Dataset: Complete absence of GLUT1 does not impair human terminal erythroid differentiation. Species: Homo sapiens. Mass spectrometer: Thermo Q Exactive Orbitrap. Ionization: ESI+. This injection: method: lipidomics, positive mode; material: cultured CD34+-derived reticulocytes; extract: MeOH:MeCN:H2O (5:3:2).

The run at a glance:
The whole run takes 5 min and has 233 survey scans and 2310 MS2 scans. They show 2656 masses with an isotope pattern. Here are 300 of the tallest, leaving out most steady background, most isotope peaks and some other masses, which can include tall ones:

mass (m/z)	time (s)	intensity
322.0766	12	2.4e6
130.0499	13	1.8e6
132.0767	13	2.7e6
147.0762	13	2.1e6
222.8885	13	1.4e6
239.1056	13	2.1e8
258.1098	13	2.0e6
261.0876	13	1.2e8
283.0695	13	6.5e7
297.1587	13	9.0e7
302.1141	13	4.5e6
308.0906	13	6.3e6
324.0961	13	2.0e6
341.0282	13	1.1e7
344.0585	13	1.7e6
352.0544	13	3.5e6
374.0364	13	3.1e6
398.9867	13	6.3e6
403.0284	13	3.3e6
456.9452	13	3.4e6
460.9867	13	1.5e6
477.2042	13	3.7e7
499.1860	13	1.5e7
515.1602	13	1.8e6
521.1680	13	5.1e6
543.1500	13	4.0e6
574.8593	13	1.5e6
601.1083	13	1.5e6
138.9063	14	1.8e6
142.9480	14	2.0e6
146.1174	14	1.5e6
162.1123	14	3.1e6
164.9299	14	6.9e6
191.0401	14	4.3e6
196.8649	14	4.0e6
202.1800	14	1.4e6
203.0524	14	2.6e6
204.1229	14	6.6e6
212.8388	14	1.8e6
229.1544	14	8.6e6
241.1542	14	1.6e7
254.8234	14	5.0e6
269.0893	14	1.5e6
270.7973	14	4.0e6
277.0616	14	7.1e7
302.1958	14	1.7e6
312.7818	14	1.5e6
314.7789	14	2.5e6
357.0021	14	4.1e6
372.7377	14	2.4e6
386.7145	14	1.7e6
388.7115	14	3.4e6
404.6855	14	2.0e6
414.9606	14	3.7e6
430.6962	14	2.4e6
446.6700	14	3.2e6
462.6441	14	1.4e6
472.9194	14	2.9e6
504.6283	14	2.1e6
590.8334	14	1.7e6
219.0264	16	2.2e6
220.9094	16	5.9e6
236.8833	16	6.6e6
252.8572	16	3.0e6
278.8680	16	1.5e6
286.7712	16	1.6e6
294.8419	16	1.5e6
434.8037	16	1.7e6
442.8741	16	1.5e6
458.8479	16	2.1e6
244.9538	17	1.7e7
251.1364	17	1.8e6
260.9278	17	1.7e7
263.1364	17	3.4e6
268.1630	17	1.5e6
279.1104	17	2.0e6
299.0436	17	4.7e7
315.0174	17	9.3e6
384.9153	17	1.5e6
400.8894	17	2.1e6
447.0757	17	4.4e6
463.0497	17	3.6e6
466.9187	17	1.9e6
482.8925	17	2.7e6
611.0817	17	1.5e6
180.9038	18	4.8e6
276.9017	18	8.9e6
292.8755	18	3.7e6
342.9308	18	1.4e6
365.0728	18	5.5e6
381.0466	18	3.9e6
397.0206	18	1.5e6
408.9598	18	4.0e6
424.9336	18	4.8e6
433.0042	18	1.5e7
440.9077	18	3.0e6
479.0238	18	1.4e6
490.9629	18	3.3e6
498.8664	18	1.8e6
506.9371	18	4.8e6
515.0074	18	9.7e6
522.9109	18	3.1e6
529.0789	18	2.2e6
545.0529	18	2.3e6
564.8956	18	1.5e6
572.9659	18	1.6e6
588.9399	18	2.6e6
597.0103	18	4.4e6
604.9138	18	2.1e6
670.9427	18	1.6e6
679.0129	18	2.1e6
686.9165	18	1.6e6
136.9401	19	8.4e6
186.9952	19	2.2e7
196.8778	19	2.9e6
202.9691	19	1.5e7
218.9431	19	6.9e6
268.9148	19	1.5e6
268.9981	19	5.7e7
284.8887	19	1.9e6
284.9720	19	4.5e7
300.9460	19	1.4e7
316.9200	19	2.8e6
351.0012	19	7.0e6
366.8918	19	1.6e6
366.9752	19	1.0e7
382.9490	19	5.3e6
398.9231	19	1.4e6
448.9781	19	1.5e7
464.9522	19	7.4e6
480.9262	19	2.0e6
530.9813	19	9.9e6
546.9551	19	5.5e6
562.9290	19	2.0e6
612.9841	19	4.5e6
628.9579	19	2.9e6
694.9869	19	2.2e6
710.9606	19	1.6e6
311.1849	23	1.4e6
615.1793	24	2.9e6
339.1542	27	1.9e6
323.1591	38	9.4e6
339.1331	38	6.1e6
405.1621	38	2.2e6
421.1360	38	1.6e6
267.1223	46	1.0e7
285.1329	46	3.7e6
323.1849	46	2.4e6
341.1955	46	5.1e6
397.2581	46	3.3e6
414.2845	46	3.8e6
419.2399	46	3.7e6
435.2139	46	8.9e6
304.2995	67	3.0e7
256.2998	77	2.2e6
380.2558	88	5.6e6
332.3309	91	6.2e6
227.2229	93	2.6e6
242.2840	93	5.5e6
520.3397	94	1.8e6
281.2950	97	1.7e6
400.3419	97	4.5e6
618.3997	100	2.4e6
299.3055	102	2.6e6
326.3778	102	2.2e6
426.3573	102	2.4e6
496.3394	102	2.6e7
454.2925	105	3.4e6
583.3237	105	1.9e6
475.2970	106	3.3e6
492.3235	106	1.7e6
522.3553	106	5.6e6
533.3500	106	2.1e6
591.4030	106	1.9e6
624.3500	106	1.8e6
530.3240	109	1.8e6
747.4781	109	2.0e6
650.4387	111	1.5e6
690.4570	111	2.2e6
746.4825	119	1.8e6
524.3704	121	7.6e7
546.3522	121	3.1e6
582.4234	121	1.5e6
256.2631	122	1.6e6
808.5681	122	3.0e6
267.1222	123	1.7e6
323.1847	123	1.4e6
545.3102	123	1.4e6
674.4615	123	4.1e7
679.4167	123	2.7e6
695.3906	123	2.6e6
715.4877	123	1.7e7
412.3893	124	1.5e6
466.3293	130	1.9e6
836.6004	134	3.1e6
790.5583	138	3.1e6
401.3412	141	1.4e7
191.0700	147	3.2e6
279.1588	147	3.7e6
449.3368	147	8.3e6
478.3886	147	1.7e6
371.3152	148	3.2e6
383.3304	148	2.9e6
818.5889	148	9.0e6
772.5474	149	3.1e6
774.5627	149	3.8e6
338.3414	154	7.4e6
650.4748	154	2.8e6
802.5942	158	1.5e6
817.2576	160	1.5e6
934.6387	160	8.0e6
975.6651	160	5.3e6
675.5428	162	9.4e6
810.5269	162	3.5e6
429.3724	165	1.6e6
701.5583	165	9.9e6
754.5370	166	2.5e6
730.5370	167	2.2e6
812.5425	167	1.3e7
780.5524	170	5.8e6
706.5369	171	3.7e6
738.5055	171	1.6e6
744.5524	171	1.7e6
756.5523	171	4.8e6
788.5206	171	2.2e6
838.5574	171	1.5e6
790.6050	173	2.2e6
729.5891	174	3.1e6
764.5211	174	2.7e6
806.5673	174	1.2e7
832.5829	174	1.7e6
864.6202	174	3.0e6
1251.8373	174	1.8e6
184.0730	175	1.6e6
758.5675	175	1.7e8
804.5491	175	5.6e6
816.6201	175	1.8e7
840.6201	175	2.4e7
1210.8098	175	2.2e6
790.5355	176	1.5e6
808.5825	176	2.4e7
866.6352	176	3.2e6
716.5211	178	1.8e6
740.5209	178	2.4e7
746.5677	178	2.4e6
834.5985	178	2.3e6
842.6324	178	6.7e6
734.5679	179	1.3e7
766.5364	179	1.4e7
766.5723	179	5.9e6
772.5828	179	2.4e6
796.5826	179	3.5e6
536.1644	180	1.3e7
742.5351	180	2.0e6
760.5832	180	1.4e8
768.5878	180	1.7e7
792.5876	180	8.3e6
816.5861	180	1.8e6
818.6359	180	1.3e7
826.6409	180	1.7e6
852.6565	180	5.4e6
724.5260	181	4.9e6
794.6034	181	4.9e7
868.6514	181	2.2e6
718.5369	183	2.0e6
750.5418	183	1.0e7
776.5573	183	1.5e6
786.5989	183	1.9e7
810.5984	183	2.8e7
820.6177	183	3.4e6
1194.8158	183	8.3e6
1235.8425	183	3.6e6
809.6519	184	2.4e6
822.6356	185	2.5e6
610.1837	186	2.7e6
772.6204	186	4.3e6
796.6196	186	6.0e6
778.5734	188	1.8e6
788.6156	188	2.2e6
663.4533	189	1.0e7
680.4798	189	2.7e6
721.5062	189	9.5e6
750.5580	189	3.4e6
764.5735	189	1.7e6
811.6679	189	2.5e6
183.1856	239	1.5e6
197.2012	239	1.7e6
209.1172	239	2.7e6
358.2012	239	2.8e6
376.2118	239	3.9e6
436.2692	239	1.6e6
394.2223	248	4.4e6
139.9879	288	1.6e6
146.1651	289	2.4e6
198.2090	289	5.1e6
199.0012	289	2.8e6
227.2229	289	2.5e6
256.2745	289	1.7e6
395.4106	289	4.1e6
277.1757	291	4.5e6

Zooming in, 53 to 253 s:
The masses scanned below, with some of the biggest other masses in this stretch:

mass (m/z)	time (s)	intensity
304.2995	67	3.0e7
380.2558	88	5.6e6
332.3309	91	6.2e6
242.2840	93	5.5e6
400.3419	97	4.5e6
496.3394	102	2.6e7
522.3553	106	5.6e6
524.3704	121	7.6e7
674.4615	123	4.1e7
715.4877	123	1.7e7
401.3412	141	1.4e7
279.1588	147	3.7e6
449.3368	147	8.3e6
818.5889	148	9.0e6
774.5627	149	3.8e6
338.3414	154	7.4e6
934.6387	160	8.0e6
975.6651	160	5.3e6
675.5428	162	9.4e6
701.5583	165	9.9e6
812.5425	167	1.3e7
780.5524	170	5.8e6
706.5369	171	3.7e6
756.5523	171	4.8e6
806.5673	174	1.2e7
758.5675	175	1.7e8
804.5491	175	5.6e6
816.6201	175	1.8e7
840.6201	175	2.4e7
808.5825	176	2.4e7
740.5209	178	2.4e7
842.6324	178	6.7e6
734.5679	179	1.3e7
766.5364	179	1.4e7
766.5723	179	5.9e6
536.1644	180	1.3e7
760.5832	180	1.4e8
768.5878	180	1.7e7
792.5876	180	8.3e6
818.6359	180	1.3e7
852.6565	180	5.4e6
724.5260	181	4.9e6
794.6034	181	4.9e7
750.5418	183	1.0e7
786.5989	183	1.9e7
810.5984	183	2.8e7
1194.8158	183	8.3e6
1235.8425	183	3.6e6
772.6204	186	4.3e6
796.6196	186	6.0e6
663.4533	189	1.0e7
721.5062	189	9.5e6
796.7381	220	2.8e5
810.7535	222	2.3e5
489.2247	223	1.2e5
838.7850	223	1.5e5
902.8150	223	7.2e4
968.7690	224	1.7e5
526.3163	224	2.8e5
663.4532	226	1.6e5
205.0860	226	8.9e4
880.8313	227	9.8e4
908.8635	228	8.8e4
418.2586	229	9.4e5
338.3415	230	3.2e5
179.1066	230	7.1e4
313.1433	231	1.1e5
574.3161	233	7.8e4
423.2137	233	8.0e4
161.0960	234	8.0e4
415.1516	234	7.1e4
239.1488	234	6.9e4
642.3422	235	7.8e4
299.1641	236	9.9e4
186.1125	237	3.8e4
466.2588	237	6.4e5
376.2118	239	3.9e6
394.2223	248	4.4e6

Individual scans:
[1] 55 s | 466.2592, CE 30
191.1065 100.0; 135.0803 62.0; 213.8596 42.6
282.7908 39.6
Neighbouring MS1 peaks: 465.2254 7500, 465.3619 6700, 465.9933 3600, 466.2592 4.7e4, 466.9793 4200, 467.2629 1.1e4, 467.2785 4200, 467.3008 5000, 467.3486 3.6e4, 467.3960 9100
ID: Likely formula C28H32O5 ([M+NH4]+, ion C28H36NO5+). This scan alone may not settle the call.
Ranked candidates for C28H32O5 [M+NH4]+: CC(C)(c1ccc(OCC(O)COCc2ccccc2)cc1)c1ccc(OCC2CO2)cc1 (in silico) (0.16); something else (0.84)
Peak assignments: 191.1065: C12H15O2+; 135.0803: C9H11O+

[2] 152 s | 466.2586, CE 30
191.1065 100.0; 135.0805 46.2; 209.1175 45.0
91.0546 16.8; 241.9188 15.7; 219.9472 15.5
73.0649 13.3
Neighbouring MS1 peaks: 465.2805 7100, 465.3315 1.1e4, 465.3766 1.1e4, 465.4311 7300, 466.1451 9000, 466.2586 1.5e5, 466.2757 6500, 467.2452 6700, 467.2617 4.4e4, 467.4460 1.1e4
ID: Likely formula C28H32O5 ([M+NH4]+, ion C28H36NO5+). Likely class: Benzene and substituted derivatives.
Ranked candidates for C28H32O5 [M+NH4]+: CC(C)(c1ccc(OCC(O)COCc2ccccc2)cc1)c1ccc(OCC2CO2)cc1 (in silico) (0.19); something else (0.81)
Peak assignments: 209.1175: C12H17O3+; 191.1065: C12H15O2+; 135.0805: C9H11O+; 91.0546: C7H7+; 73.0649: C4H9O+

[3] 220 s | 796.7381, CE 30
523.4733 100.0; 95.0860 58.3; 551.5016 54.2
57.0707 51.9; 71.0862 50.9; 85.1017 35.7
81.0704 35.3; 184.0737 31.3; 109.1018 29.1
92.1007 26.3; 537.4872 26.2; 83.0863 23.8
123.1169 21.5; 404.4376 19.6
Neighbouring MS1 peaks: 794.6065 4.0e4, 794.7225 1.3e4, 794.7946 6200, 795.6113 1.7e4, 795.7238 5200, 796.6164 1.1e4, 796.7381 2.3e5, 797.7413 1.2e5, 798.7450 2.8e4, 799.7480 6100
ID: Level 3: TG 46:0 | C49H94O6 | [M+NH4]+.
Peak assignments: 523.4733: C33H63O4+; 123.1169: C9H15+; 109.1018: C8H13+; 95.0860: C7H11+; 85.1017: C6H13+; 83.0863: C6H11+; 81.0704: C6H9+; 71.0862: C5H11+; 57.0707: C4H9+

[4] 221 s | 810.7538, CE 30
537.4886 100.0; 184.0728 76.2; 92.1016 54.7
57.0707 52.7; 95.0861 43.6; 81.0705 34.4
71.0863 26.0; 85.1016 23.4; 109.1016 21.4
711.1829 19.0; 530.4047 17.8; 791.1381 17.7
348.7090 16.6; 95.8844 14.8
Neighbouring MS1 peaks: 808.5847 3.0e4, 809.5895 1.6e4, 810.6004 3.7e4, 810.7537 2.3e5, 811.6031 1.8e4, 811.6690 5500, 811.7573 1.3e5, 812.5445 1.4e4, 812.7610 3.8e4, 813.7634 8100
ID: No annotation.

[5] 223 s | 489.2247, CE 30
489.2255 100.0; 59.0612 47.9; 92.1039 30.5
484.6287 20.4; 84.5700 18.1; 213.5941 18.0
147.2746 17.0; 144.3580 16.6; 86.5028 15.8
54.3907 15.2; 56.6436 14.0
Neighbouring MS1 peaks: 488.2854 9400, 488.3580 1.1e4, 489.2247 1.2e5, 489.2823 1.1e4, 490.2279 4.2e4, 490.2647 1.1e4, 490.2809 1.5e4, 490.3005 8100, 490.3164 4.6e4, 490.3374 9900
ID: Composition C28H34NaO6+; not identified further. This ion alone may not settle the call. Some main peaks are unassigned, so the spectrum may be mixed.

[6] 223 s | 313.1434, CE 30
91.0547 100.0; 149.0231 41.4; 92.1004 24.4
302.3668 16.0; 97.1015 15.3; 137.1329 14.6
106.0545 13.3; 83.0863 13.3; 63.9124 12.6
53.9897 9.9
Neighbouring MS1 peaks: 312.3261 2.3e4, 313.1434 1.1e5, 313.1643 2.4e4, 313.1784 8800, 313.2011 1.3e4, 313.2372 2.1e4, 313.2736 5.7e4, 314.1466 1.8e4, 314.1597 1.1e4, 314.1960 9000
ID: Likely Benzyl butyl phthalate, CCCCOC(=O)c1ccccc1C(=O)OCc1ccccc1 or a close isomer (C19H20O4, [M+H]+). The spectrum may be mixed.
Peak assignments: 149.0231: C8H5O3+; 97.1015: C7H13+; 91.0547: C7H7+; 83.0863: C6H11+

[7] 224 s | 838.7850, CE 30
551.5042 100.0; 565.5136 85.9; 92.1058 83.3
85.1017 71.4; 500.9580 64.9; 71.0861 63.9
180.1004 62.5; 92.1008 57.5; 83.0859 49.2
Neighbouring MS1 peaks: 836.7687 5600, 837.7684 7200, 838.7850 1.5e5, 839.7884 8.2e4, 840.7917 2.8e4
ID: Likely formula C52H100O6 ([M+NH4]+, ion C52H104NO6+). Likely class: Glycerolipids.
Peak assignments: 551.5042: C35H67O4+; 85.1017: C6H13+; 83.0859: C6H11+; 71.0861: C5H11+

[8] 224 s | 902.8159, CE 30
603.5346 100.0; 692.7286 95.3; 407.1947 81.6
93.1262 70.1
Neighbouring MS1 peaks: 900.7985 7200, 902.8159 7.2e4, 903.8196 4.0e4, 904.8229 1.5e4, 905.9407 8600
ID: Composition C57H108NO6+; not identified further.
Peak assignments: 692.7286: C46H94NO2+; 603.5346: C39H71O4+

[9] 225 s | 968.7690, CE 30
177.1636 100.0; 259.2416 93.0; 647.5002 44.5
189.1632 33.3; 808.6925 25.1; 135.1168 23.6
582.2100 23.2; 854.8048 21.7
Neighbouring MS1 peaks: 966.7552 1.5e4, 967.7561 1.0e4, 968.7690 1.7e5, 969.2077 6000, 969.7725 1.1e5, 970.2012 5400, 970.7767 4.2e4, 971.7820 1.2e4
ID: Likely formula C63H98O6 ([M+NH4]+, ion C63H102NO6+).

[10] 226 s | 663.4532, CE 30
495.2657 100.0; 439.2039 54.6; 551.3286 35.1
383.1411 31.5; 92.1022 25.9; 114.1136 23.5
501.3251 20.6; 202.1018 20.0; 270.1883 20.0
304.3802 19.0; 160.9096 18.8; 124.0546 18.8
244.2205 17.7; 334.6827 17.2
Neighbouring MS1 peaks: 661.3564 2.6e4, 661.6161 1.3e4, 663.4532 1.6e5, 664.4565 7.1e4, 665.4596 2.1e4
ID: Composition C42H64O4P+; not identified further.

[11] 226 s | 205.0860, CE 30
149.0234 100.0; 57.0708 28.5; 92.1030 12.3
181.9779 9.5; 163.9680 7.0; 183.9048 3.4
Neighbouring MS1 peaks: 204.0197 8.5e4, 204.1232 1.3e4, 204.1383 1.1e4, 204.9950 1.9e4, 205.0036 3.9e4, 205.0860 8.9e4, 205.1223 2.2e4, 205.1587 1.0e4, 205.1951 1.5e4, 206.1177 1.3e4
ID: [M+H-H2O]+ of C12H14O4; a weak lead is Monobutyl phthalate, CCCCOC(=O)c1ccccc1C(=O)O or something close to it. The spectrum may be mixed.
Ranked candidates for C12H14O4 [M+H-H2O]+: Monobutyl phthalate, CCCCOC(=O)c1ccccc1C(=O)O (0.40); something else (0.60)
Peak assignments: 149.0234: C8H5O3+; 57.0708: C4H9+

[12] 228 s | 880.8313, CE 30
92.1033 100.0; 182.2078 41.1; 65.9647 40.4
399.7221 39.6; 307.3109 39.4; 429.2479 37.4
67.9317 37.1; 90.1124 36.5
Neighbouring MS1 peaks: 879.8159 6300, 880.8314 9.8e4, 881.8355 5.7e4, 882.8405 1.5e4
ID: Composition C55H110NO6+; not identified further. This scan alone may not settle the call. Some main peaks are unassigned, so the spectrum may be mixed.

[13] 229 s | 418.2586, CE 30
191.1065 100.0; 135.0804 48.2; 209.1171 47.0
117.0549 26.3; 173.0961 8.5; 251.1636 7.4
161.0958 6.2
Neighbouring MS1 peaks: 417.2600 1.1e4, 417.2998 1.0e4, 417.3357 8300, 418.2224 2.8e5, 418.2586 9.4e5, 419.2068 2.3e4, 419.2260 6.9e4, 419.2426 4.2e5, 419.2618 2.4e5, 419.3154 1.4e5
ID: Likely formula C24H32O5 ([M+NH4]+, ion C24H36NO5+).
Ranked candidates for C24H32O5 [M+NH4]+: CCCOCC(O)COc1ccc(C(C)(C)c2ccc(OCC3CO3)cc2)cc1 (0.27); CC(C)OCC(O)COc1ccc(C(C)(C)c2ccc(OCC3CO3)cc2)cc1 (in silico) (0.16); something else (0.57)
Peak assignments: 209.1171: C12H17O3+; 191.1065: C12H15O2+; 173.0961: C12H13O+; 161.0958: C11H13O+; 135.0804: C9H11O+; 117.0549: C5H9O3+

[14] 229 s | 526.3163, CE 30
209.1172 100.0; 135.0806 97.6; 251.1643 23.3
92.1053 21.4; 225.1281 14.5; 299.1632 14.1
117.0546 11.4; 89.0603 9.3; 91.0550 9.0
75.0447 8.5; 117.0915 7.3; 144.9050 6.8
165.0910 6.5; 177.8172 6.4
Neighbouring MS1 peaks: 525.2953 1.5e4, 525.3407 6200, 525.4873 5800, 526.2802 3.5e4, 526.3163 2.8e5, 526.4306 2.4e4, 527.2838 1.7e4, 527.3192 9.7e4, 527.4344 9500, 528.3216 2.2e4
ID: Likely formula C31H40O6 ([M+NH4]+, ion C31H44NO6+). Likely class: Benzene and substituted derivatives.
Ranked candidates for C31H40O6 [M+NH4]+: CC(C)OCC(O)COc1ccc(C(C)(C)c2ccc(OCC(O)COCc3ccccc3)cc2)cc1 (in silico) (0.21); something else (0.79)
Peak assignments: 251.1643: C15H23O3+; 225.1281: C16H17O+; 209.1172: C12H17O3+; 165.0910: C10H13O2+; 135.0806: C9H11O+; 117.0915: C6H13O2+; 117.0546: C5H9O3+; 91.0550: C7H7+; 75.0447: C3H7O2+

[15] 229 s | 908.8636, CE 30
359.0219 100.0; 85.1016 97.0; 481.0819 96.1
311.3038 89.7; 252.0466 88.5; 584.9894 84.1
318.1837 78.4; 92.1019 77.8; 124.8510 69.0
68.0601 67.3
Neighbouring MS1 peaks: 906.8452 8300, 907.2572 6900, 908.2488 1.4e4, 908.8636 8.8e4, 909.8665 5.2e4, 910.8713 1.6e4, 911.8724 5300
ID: Tentative composition C57H114NO6+.

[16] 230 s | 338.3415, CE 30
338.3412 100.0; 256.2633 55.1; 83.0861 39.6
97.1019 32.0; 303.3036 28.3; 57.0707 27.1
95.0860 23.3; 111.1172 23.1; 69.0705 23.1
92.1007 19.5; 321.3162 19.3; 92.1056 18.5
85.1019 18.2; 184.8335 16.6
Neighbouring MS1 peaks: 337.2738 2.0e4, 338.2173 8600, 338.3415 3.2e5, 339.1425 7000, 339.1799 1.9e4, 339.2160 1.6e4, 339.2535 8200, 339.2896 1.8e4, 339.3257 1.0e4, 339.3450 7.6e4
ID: Composition C22H44NO+; not identified further.
Peak assignments: 338.3412: precursor; 321.3162: C22H41O+; 256.2633: C16H34NO+; 111.1172: C8H15+; 97.1019: C7H13+; 95.0860: C7H11+; 85.1019: C6H13+; 83.0861: C6H11+; 69.0705: C5H9+; 57.0707: C4H9+

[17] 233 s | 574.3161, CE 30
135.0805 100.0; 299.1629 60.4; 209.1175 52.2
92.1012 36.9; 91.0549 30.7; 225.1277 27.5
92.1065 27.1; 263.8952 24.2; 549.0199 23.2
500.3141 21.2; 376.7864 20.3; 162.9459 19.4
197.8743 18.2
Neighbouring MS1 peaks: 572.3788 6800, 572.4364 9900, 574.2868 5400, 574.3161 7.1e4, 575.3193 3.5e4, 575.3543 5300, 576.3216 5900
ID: Tentative composition C35H44NO6+. This scan alone may not settle the call.

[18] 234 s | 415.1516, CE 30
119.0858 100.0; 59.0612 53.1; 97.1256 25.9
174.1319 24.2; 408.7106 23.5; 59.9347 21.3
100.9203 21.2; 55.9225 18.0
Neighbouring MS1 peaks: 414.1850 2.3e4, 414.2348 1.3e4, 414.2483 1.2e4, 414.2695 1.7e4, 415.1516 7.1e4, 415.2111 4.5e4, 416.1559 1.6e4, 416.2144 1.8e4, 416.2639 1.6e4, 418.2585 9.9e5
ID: Composition C21H28KO6+; not identified further. This ion alone may not settle the call. Some main peaks are unassigned, so the spectrum may be mixed. The spectrum may be mixed.

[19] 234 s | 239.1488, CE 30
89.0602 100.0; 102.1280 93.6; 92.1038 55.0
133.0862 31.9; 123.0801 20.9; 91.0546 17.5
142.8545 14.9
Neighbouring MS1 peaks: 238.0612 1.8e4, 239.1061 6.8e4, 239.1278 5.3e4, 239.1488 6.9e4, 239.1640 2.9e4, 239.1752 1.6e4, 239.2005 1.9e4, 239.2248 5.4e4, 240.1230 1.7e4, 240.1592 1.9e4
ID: [M+H]+ of C10H22O6; best candidate, uncertain: pentaethylene glycol, OCCOCCOCCOCCOCCO. The spectrum may be mixed.
Ranked candidates for C10H22O6 [M+H]+: pentaethylene glycol, OCCOCCOCCOCCOCCO (0.57); something else (0.43)
Peak assignments: 133.0862: C6H13O3+; 123.0801: C8H11O+; 91.0546: C7H7+; 89.0602: C4H9O2+

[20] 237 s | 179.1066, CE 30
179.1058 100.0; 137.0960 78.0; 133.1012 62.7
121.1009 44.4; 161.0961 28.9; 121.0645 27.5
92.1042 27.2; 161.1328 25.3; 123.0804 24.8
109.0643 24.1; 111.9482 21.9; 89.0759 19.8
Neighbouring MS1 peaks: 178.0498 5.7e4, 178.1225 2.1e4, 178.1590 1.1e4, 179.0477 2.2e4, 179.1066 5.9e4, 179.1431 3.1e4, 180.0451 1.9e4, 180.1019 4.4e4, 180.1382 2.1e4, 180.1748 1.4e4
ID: Likely formula C11H14O2 ([M+H]+, ion C11H15O2+). The spectrum may be mixed.
Ranked candidates for C11H14O2 [M+H]+: 2,6-dimethyl-6-(2-oxopropyl)cyclohexa-2,4-dien-1-one, CC(=O)CC1(C)C=CC=C(C)C1=O (0.12); pyrethrolone, C=CC=CCC1=C(C)C(O)CC1=O (0.04); 5-ethyl-2-methylidenebicyclo[3.2.1]octane-6,8-dione, C=C1CCC2(CC)C(=O)CC1C2=O (0.04); something else (0.80)
Peak assignments: 179.1058: precursor; 161.0961: C11H13O+; 137.0960: C9H13O+; 133.1012: C10H13+; 123.0804: C8H11O+; 121.1009: C9H13+; 121.0645: C8H9O+; 109.0643: C7H9O+

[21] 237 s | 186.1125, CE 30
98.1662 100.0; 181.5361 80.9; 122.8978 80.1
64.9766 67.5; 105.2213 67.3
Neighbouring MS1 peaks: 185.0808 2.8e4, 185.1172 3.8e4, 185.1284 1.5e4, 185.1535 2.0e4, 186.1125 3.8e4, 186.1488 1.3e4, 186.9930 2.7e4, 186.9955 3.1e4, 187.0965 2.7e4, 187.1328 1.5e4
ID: Tentative composition C9H16NO3+. This scan alone may not settle the call. Some main peaks are unassigned, so the spectrum may be mixed.

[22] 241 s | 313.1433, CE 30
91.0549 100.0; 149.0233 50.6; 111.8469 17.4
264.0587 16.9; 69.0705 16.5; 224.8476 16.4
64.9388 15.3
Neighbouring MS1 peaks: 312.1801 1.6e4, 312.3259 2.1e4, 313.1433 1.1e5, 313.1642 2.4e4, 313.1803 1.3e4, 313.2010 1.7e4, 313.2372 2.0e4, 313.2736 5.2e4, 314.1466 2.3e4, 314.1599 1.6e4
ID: [M+H]+ of C19H20O4; a weak lead is Benzyl butyl phthalate, CCCCOC(=O)c1ccccc1C(=O)OCc1ccccc1 or something close to it. The spectrum may be mixed.
Peak assignments: 149.0233: C8H5O3+; 91.0549: C7H7+; 69.0705: C5H9+

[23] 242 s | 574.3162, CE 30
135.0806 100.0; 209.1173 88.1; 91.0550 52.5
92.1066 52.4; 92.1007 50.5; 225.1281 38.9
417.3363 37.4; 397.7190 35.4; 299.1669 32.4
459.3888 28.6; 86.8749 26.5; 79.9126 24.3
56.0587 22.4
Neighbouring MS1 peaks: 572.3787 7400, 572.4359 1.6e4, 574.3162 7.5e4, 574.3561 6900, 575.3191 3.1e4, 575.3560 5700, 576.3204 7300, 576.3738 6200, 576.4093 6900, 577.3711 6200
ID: Tentative composition C35H44NO6+. This scan alone may not settle the call.
Peak assignments: 299.1669: C22H21N+•; 225.1281: C16H17O+; 209.1173: C12H17O3+; 135.0806: C9H11O+; 91.0550: C7H7+

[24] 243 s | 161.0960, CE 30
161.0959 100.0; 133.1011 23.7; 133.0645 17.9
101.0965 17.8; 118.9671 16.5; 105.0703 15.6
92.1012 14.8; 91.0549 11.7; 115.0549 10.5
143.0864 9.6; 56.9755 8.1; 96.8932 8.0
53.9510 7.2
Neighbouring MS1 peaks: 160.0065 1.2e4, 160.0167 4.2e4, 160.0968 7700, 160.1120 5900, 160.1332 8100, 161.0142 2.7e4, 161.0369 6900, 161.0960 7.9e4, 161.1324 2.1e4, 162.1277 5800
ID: Composition C11H13O+; not identified further.
Peak assignments: 161.0959: precursor; 143.0864: C11H11+; 133.1011: C10H13+; 133.0645: C9H9O+; 115.0549: C9H7+; 105.0703: C8H9+; 91.0549: C7H7+

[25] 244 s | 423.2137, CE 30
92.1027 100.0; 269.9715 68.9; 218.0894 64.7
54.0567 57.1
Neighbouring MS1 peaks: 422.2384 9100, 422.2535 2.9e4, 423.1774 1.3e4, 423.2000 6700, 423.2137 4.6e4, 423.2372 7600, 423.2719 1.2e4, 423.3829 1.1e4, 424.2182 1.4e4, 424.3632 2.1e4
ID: Composition C24H32NaO5+; not identified further. This ion alone may not settle the call. Some main peaks are unassigned, so the spectrum may be mixed. The spectrum may be mixed.

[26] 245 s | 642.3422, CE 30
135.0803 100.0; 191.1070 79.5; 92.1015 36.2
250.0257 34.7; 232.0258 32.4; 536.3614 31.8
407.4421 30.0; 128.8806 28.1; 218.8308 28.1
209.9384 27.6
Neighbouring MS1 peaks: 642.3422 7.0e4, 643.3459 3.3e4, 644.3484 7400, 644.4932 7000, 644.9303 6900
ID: Likely formula C39H44O7 ([M+NH4]+, ion C39H48NO7+).

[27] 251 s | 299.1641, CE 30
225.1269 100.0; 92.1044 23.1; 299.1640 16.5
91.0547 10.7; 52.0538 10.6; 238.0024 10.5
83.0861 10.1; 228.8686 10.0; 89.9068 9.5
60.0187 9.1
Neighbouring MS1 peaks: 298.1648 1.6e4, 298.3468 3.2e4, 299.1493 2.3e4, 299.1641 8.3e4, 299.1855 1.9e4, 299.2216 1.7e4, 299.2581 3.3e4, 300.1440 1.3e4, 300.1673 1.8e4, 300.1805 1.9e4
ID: Composition C19H23O3+; not identified further. This scan alone may not settle the call. The spectrum may be mixed.

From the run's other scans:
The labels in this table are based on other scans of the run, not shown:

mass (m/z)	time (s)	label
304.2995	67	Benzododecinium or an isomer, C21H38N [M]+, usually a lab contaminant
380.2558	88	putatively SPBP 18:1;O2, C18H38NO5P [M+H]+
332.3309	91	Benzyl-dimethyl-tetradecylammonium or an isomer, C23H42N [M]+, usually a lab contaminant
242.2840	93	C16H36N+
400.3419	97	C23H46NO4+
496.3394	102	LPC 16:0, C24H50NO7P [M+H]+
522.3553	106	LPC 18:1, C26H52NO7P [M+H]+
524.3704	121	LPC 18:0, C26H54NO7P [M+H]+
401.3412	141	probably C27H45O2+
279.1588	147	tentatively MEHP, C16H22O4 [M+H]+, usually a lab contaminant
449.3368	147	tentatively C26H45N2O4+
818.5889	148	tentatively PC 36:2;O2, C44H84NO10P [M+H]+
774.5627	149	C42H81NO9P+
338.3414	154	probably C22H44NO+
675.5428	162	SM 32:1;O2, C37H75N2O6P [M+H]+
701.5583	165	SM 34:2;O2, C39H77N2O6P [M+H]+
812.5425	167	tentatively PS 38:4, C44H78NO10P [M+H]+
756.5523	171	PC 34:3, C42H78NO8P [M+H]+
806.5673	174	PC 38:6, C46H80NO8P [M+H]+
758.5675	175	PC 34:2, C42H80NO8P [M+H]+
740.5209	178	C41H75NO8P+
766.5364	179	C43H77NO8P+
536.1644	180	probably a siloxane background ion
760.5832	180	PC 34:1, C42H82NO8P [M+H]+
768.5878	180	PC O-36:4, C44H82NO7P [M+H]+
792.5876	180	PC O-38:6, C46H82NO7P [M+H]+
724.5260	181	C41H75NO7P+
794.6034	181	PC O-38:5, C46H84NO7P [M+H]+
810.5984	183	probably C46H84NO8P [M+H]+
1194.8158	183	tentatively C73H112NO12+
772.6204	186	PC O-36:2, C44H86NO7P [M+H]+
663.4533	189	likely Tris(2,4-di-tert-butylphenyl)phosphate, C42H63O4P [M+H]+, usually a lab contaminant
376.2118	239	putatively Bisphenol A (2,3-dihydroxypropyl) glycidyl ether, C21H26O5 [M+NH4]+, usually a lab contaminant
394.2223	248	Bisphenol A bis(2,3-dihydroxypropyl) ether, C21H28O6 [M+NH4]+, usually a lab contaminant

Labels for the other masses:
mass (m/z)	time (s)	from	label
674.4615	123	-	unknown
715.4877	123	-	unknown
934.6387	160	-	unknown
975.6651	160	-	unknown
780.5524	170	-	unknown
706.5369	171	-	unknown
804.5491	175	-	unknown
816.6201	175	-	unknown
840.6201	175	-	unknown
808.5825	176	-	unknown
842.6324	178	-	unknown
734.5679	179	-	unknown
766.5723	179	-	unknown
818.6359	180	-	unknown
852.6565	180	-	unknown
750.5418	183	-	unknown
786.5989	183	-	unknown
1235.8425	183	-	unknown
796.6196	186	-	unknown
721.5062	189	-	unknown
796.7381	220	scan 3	TG 46:0, C49H94O6 [M+NH4]+
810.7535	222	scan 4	unknown
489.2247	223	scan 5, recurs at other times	probably C28H34NaO6+ (the spectrum may be mixed) (perhaps background, or a peak's tail)
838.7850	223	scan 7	probably C52H100O6 [M+NH4]+
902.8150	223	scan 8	C57H108NO6+
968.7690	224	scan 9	probably C63H98O6 [M+NH4]+
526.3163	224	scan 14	probably C31H40O6 [M+NH4]+
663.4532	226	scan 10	probably C42H64O4P+
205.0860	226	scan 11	tentatively Monobutyl phthalate or an isomer, C12H14O4 [M+H-H2O]+ (the spectrum may be mixed), usually a lab contaminant
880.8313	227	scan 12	probably C55H110NO6+ (the spectrum may be mixed)
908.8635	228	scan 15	tentatively C57H114NO6+
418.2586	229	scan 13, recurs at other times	probably C24H32O5 [M+NH4]+ (perhaps background, or a peak's tail)
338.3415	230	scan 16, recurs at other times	C22H44NO+ (perhaps background, or a peak's tail)
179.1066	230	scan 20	probably C11H14O2 [M+H]+ (the spectrum may be mixed)
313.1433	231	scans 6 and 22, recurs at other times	likely Benzyl butyl phthalate or an isomer, C19H20O4 [M+H]+ (the spectrum may be mixed), usually a lab contaminant (perhaps background, or a peak's tail)
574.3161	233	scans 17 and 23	tentatively C35H44NO6+
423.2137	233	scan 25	probably C24H32NaO5+ (the spectrum may be mixed)
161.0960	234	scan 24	C11H13O+
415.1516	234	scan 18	probably C21H28KO6+ (the spectrum may be mixed)
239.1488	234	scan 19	tentatively pentaethylene glycol, C10H22O6 [M+H]+ (the spectrum may be mixed), usually a lab contaminant
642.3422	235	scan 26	probably C39H44O7 [M+NH4]+
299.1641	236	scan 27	probably C19H23O3+ (the spectrum may be mixed)
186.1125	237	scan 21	tentatively C9H16NO3+ (the spectrum may be mixed)
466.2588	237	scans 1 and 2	probably C28H32O5 [M+NH4]+